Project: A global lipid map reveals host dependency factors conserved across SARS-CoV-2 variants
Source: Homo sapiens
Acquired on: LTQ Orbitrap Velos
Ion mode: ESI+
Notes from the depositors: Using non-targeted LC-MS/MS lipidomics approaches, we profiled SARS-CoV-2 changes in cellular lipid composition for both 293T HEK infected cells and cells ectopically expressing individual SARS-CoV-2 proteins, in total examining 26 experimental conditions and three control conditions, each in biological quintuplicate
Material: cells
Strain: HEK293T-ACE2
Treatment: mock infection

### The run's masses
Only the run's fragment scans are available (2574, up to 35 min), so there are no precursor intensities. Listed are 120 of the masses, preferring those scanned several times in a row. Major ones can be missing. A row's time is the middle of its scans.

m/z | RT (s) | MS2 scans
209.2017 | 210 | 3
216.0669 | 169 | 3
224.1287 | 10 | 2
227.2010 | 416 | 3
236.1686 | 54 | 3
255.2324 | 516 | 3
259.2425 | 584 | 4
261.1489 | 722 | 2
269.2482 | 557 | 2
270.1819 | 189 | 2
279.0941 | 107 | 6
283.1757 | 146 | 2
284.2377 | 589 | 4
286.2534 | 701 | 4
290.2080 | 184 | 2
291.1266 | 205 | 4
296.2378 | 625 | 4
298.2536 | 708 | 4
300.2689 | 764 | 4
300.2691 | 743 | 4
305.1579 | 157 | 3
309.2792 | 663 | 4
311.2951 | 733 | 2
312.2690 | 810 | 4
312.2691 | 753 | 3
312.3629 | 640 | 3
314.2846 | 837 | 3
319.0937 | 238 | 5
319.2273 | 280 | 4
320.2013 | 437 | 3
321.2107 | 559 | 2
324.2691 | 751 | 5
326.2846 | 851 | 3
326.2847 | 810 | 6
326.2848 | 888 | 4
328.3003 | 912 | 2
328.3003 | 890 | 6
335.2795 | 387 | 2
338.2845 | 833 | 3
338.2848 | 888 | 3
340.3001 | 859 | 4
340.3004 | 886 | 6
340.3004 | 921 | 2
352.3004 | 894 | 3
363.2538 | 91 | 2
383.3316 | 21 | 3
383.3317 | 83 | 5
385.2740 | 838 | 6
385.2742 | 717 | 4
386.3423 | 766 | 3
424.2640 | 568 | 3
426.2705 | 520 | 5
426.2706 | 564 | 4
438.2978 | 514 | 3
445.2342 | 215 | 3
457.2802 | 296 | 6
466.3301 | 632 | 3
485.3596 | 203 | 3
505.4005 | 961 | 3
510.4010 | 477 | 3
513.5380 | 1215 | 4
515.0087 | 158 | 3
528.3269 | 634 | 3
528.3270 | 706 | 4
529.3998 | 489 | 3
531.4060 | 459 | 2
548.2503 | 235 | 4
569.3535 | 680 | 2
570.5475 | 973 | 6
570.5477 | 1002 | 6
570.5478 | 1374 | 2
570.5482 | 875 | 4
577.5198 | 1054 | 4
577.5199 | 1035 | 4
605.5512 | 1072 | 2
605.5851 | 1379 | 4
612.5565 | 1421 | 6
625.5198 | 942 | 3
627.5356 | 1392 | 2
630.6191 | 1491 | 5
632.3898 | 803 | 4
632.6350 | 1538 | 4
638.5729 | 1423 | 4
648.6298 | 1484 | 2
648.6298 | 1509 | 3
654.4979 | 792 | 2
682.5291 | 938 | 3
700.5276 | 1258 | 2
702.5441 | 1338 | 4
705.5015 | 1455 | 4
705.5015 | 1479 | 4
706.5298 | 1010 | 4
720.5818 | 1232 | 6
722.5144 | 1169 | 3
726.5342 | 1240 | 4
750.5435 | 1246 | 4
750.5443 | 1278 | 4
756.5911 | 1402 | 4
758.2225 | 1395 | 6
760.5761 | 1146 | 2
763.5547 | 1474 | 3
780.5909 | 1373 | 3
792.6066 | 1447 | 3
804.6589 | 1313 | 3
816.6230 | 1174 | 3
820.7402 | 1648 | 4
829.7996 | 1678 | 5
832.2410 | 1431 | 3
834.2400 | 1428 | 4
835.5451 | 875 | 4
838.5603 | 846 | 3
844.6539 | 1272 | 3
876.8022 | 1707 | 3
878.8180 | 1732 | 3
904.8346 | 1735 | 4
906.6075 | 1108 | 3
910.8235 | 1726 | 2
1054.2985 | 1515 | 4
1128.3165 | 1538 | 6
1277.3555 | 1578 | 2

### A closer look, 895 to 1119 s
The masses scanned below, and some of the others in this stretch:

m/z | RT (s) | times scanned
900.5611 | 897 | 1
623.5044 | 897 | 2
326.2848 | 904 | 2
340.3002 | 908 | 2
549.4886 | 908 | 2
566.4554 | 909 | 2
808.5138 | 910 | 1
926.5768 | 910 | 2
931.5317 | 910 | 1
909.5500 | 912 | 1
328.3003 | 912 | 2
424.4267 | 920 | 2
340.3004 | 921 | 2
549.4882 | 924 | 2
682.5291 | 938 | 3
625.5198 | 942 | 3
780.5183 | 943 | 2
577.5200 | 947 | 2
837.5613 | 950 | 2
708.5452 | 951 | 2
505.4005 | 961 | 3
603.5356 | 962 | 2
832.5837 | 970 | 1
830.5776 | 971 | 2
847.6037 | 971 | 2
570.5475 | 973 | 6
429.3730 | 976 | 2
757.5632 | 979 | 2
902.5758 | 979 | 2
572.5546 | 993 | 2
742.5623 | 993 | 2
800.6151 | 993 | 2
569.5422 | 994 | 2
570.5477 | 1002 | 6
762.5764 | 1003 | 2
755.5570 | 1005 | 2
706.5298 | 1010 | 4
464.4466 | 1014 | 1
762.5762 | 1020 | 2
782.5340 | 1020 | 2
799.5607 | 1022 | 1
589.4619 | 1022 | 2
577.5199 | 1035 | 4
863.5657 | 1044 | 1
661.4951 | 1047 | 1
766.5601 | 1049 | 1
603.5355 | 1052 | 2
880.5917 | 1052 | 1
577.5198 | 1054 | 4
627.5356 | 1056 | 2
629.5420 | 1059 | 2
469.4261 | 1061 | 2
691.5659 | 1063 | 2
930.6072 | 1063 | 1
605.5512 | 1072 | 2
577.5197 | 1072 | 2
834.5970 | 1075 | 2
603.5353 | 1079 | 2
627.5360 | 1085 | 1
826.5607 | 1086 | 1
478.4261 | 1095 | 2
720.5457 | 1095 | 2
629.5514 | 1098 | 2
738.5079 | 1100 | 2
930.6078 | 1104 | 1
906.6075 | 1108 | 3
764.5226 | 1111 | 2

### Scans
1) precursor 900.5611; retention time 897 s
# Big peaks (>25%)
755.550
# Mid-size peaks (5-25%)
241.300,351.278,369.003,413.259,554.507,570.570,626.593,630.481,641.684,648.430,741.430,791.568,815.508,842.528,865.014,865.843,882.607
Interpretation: [M+NH4]+ of PI 38:6, C47H79O13P. Another ion of the same compound would help confirm this.
Fragment ions:
  351.278: C21H37NO3+•
  755.550: C46H75O8+
  791.568: C46H79O10+
  815.508: C43H76O12P+

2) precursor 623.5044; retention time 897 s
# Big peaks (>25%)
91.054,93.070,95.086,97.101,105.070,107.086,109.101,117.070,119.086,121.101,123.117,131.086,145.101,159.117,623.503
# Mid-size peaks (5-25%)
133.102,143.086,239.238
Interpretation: The ion is C41H67O4+. Likely class: Glycerolipids.
Fragment ions:
  91.054: C7H7+
  93.070: C7H9+
  95.086: C7H11+
  97.101: C7H13+
  105.070: C8H9+
  107.086: C8H11+
  109.101: C8H13+
  117.070: C9H9+
  119.086: C9H11+
  121.101: C9H13+
  123.117: C9H15+
  131.086: C10H11+
  133.102: C10H13+
  143.086: C11H11+
  145.101: C11H13+
  159.117: C12H15+
  239.238: C16H31O+
  623.503: C41H67O4+ (precursor)

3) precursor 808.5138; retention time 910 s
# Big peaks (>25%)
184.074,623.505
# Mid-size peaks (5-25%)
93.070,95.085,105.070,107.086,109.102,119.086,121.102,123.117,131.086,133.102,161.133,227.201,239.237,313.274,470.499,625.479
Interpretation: PS 38:6, C44H74NO10P, [M+H]+; phosphatidylserine by its class-specific fragments.
Fragment ions:
  93.070: C7H9+
  95.085: C7H11+
  105.070: C8H9+
  107.086: C8H11+
  109.102: C8H13+
  119.086: C9H11+
  121.102: C9H13+
  123.117: C9H15+
  131.086: C10H11+
  133.102: C10H13+
  161.133: C12H17+
  227.201: C14H27O2+
  239.237: C16H31O+
  313.274: C19H37O3+
  623.505: C41H67O4+

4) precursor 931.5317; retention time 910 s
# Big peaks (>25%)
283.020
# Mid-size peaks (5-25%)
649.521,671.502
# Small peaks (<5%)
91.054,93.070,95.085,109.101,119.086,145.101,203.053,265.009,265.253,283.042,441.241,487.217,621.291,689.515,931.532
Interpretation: Ion C49H81NaO13P+, likely [M+Na]+ of C49H81O13P; structure open. Likely class: Glycerophospholipids.
Fragment ions:
  265.009: C6H11NaO8P+
  283.020: C6H13NaO9P+
  649.521: C43H69O4+
  931.532: C49H81NaO13P+ (precursor)

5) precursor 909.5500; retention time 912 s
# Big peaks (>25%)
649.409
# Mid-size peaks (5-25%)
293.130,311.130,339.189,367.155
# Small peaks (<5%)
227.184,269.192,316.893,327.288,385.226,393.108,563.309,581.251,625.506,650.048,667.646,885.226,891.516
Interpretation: Appears at about the same time as scan 4, and the two masses fit one molecule, C49H81O13P, as [M+Na]+ there and [M+H]+ here. Likely the lipid PI 40:7 (C49H81O13P, [M+H]+). A better scan would help confirm this.
Fragment ions:
  367.155: C22H23O5+
  649.409: C33H62O10P+

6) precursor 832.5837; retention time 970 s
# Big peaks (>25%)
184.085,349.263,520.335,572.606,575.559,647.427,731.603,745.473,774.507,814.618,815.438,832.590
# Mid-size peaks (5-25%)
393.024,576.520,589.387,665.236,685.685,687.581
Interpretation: Tentative composition C46H84NNaO8P+.

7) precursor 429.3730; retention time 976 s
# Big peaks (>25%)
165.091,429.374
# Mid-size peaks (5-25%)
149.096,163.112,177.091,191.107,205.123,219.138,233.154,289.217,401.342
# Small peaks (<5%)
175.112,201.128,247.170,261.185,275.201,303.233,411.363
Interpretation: The ion is C29H49O2+. Likely class: Prenol lipids.
Fragment ions:
  149.096: C10H13O+
  163.112: C11H15O+
  165.091: C10H13O2+
  175.112: C12H15O+
  177.091: C11H13O2+
  191.107: C12H15O2+
  205.123: C13H17O2+
  219.138: C14H19O2+
  233.154: C15H21O2+
  247.170: C16H23O2+
  275.201: C18H27O2+
  289.217: C19H29O2+
  303.233: C20H31O2+
  401.342: C27H45O2+
  429.374: C29H49O2+ (precursor)

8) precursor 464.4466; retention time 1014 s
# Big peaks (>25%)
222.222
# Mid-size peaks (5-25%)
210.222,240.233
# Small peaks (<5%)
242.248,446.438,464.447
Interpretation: The ion is C30H58NO2+. Likely class: Sphingolipids.
Fragment ions:
  210.222: C14H28N+
  222.222: C15H28N+
  240.233: C15H30NO+
  464.447: C30H58NO2+ (precursor)

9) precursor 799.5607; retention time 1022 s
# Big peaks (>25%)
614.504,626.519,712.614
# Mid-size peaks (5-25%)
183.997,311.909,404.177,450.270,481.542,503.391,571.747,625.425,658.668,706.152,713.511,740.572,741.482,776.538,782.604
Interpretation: Tentative composition C43H80N2O9P+.
Fragment ions:
  625.425: C35H62O7P+
  741.482: C39H70N2O9P+

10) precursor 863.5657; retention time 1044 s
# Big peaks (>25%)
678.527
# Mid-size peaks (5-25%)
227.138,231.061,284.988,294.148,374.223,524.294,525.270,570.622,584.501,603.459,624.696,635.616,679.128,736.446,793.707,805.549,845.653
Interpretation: Tentative composition C45H84O13P+. Another ion of the same compound would help confirm this.

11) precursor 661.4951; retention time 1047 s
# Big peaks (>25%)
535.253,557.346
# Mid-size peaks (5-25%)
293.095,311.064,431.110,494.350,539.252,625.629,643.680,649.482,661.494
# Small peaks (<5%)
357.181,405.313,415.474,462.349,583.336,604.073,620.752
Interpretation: Tentative composition C42H65N2O4+. Another ion of the same compound would help confirm this. Some main peaks are unassigned, so the spectrum may be mixed.

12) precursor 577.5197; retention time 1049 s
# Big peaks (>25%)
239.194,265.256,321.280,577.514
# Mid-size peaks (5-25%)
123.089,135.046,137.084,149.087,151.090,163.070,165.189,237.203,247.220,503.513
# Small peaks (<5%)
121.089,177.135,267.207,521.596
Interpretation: The ion is C37H69O4+. A better scan would help confirm this. Some main peaks are unassigned, so the spectrum may be mixed.

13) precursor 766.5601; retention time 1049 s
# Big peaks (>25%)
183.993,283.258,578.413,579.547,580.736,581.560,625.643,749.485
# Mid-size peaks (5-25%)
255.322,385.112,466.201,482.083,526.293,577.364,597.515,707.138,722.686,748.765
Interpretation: Tentative composition C40H81NO10P+.

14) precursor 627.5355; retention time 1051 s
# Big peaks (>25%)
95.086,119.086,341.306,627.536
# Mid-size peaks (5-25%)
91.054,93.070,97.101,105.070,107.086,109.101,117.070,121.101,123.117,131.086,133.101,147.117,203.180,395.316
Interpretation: Tentative composition C41H71O4+.
Fragment ions:
  91.054: C7H7+
  93.070: C7H9+
  95.086: C7H11+
  97.101: C7H13+
  105.070: C8H9+
  107.086: C8H11+
  109.101: C8H13+
  117.070: C9H9+
  119.086: C9H11+
  121.101: C9H13+
  123.117: C9H15+
  131.086: C10H11+
  133.101: C10H13+
  147.117: C11H15+
  203.180: C15H23+
  341.306: C21H41O3+
  395.316: C24H43O4+
  627.536: C41H71O4+ (precursor)

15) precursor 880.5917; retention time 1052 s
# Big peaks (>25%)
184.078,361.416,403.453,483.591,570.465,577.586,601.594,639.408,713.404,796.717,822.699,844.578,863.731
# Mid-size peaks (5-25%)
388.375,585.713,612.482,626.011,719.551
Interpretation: Tentative composition C45H87NO13P+.

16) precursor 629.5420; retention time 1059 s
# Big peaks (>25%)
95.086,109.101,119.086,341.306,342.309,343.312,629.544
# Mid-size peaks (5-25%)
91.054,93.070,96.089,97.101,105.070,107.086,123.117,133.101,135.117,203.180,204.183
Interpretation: Tentative composition C41H71O4+. Likely class: Glycerolipids. The selected precursor is its M+2 isotope peak.

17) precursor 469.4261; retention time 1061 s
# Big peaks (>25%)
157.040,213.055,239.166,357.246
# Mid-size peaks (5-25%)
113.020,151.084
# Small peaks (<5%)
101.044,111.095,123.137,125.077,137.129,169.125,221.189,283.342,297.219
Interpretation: Tentative composition C29H57O4+. A better scan would help confirm this. Some main peaks are unassigned, so the spectrum may be mixed.

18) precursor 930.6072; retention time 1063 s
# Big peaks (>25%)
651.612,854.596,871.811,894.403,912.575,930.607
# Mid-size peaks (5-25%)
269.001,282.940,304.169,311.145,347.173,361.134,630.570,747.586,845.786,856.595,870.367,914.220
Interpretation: Tentative composition C49H89NO13P+.

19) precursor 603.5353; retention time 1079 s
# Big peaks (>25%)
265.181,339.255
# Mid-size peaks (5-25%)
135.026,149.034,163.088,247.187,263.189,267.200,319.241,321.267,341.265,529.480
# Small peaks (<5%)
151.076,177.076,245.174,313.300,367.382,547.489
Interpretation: The ion is C39H71O4+. A better scan would help confirm this.

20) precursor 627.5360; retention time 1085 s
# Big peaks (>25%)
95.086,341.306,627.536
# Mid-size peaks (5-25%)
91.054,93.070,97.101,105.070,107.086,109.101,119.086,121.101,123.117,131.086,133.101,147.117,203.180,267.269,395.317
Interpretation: Tentative composition C41H71O4+.
Fragment ions:
  91.054: C7H7+
  93.070: C7H9+
  95.086: C7H11+
  97.101: C7H13+
  105.070: C8H9+
  107.086: C8H11+
  109.101: C8H13+
  119.086: C9H11+
  121.101: C9H13+
  123.117: C9H15+
  131.086: C10H11+
  133.101: C10H13+
  147.117: C11H15+
  203.180: C15H23+
  267.269: C18H35O+
  341.306: C21H41O3+
  395.317: C24H43O4+
  627.536: C41H71O4+ (precursor)

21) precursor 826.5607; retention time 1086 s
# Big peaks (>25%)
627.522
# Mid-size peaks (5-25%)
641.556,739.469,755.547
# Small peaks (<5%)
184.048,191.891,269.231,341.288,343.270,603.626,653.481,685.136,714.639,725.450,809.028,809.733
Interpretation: Tentative composition C45H81NO10P+.
Fragment ions:
  627.522: C37H71O7+

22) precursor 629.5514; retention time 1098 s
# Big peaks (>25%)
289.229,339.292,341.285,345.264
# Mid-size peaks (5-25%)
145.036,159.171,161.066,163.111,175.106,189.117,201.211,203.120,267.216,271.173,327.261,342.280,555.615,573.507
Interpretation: Tentative composition C41H73O4+. Some main peaks are unassigned, so the spectrum may be mixed.

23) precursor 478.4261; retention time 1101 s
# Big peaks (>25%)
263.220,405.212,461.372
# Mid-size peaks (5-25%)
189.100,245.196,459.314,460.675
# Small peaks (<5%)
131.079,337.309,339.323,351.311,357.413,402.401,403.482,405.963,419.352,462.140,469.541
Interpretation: Tentative composition C30H56NO3+. Some main peaks are unassigned, so the spectrum may be mixed.

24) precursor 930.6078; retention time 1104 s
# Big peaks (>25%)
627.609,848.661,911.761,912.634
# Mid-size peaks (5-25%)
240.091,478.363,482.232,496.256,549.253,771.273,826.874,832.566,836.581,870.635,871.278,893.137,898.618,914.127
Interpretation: Tentative composition C49H89NO13P+. Some main peaks are unassigned, so the spectrum may be mixed.

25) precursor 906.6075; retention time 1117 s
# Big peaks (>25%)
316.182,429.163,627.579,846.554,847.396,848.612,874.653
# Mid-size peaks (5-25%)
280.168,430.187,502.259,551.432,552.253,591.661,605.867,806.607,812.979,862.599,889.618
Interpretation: Tentative composition C47H89NO13P+.
Fragment ions:
  280.168: C12H27NO4P+
  316.182: C23H24O+•
  429.163: C27H26O3P+
  430.187: C23H28NO7+
  502.259: C24H41NO8P+
  551.432: C33H59O6+
  846.554: C44H81NO12P+

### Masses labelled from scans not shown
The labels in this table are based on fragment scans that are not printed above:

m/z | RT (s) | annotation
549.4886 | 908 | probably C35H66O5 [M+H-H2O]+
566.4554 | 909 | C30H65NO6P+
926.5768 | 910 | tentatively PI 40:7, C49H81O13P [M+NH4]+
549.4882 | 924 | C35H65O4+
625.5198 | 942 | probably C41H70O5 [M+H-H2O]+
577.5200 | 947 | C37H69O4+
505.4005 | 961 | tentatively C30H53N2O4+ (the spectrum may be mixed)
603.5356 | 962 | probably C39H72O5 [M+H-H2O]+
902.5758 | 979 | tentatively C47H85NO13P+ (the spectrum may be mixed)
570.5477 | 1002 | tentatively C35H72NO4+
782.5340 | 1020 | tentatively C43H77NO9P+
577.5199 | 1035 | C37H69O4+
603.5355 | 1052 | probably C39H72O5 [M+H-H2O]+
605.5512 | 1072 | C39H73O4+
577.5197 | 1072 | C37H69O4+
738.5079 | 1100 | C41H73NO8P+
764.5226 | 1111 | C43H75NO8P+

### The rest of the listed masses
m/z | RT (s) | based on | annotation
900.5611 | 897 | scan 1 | likely PI 38:6, C47H79O13P [M+NH4]+
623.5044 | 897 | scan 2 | C41H67O4+
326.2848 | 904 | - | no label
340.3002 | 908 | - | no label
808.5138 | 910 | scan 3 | PS 38:6, C44H74NO10P [M+H]+
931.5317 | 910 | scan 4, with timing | probably [M+Na]+ of the molecule that gives 909.5500 (likely PI 40:7)
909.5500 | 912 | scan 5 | likely PI 40:7, C49H81O13P [M+H]+
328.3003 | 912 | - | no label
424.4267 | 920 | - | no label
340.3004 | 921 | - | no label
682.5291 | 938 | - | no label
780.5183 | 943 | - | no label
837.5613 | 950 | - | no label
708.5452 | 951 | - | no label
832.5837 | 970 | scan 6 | tentatively C46H84NNaO8P+
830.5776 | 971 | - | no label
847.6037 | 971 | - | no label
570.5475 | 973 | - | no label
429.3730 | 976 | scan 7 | C29H49O2+
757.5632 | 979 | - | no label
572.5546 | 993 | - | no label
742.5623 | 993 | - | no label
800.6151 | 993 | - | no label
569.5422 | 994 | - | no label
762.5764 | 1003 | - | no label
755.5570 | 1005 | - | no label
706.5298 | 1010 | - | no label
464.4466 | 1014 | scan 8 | C30H58NO2+
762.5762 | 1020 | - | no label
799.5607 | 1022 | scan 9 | tentatively C43H80N2O9P+
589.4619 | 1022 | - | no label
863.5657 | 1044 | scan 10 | tentatively C45H84O13P+
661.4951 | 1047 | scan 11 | tentatively C42H65N2O4+ (the spectrum may be mixed)
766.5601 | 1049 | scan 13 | tentatively C40H81NO10P+
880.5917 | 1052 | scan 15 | tentatively C45H87NO13P+
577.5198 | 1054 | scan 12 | probably C37H69O4+ (the spectrum may be mixed)
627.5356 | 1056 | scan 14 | tentatively C41H71O4+
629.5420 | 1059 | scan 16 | perhaps an isotope peak of C41H71O4+
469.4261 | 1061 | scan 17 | tentatively C29H57O4+ (the spectrum may be mixed)
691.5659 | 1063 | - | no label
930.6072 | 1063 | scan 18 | tentatively C49H89NO13P+
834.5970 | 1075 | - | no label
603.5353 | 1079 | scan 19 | probably C39H71O4+
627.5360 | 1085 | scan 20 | tentatively C41H71O4+
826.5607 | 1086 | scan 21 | tentatively C45H81NO10P+
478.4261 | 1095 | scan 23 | tentatively C30H56NO3+ (the spectrum may be mixed)
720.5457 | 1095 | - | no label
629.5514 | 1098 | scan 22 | tentatively C41H73O4+ (the spectrum may be mixed)
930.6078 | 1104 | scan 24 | tentatively C49H89NO13P+ (the spectrum may be mixed)
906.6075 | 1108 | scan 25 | tentatively C47H89NO13P+

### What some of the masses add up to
- At 912 s, 2 masses probably come from one molecule, likely PI 40:7 (C49H81O13P): 909.5500 [M+H]+ and 931.5317 [M+Na]+.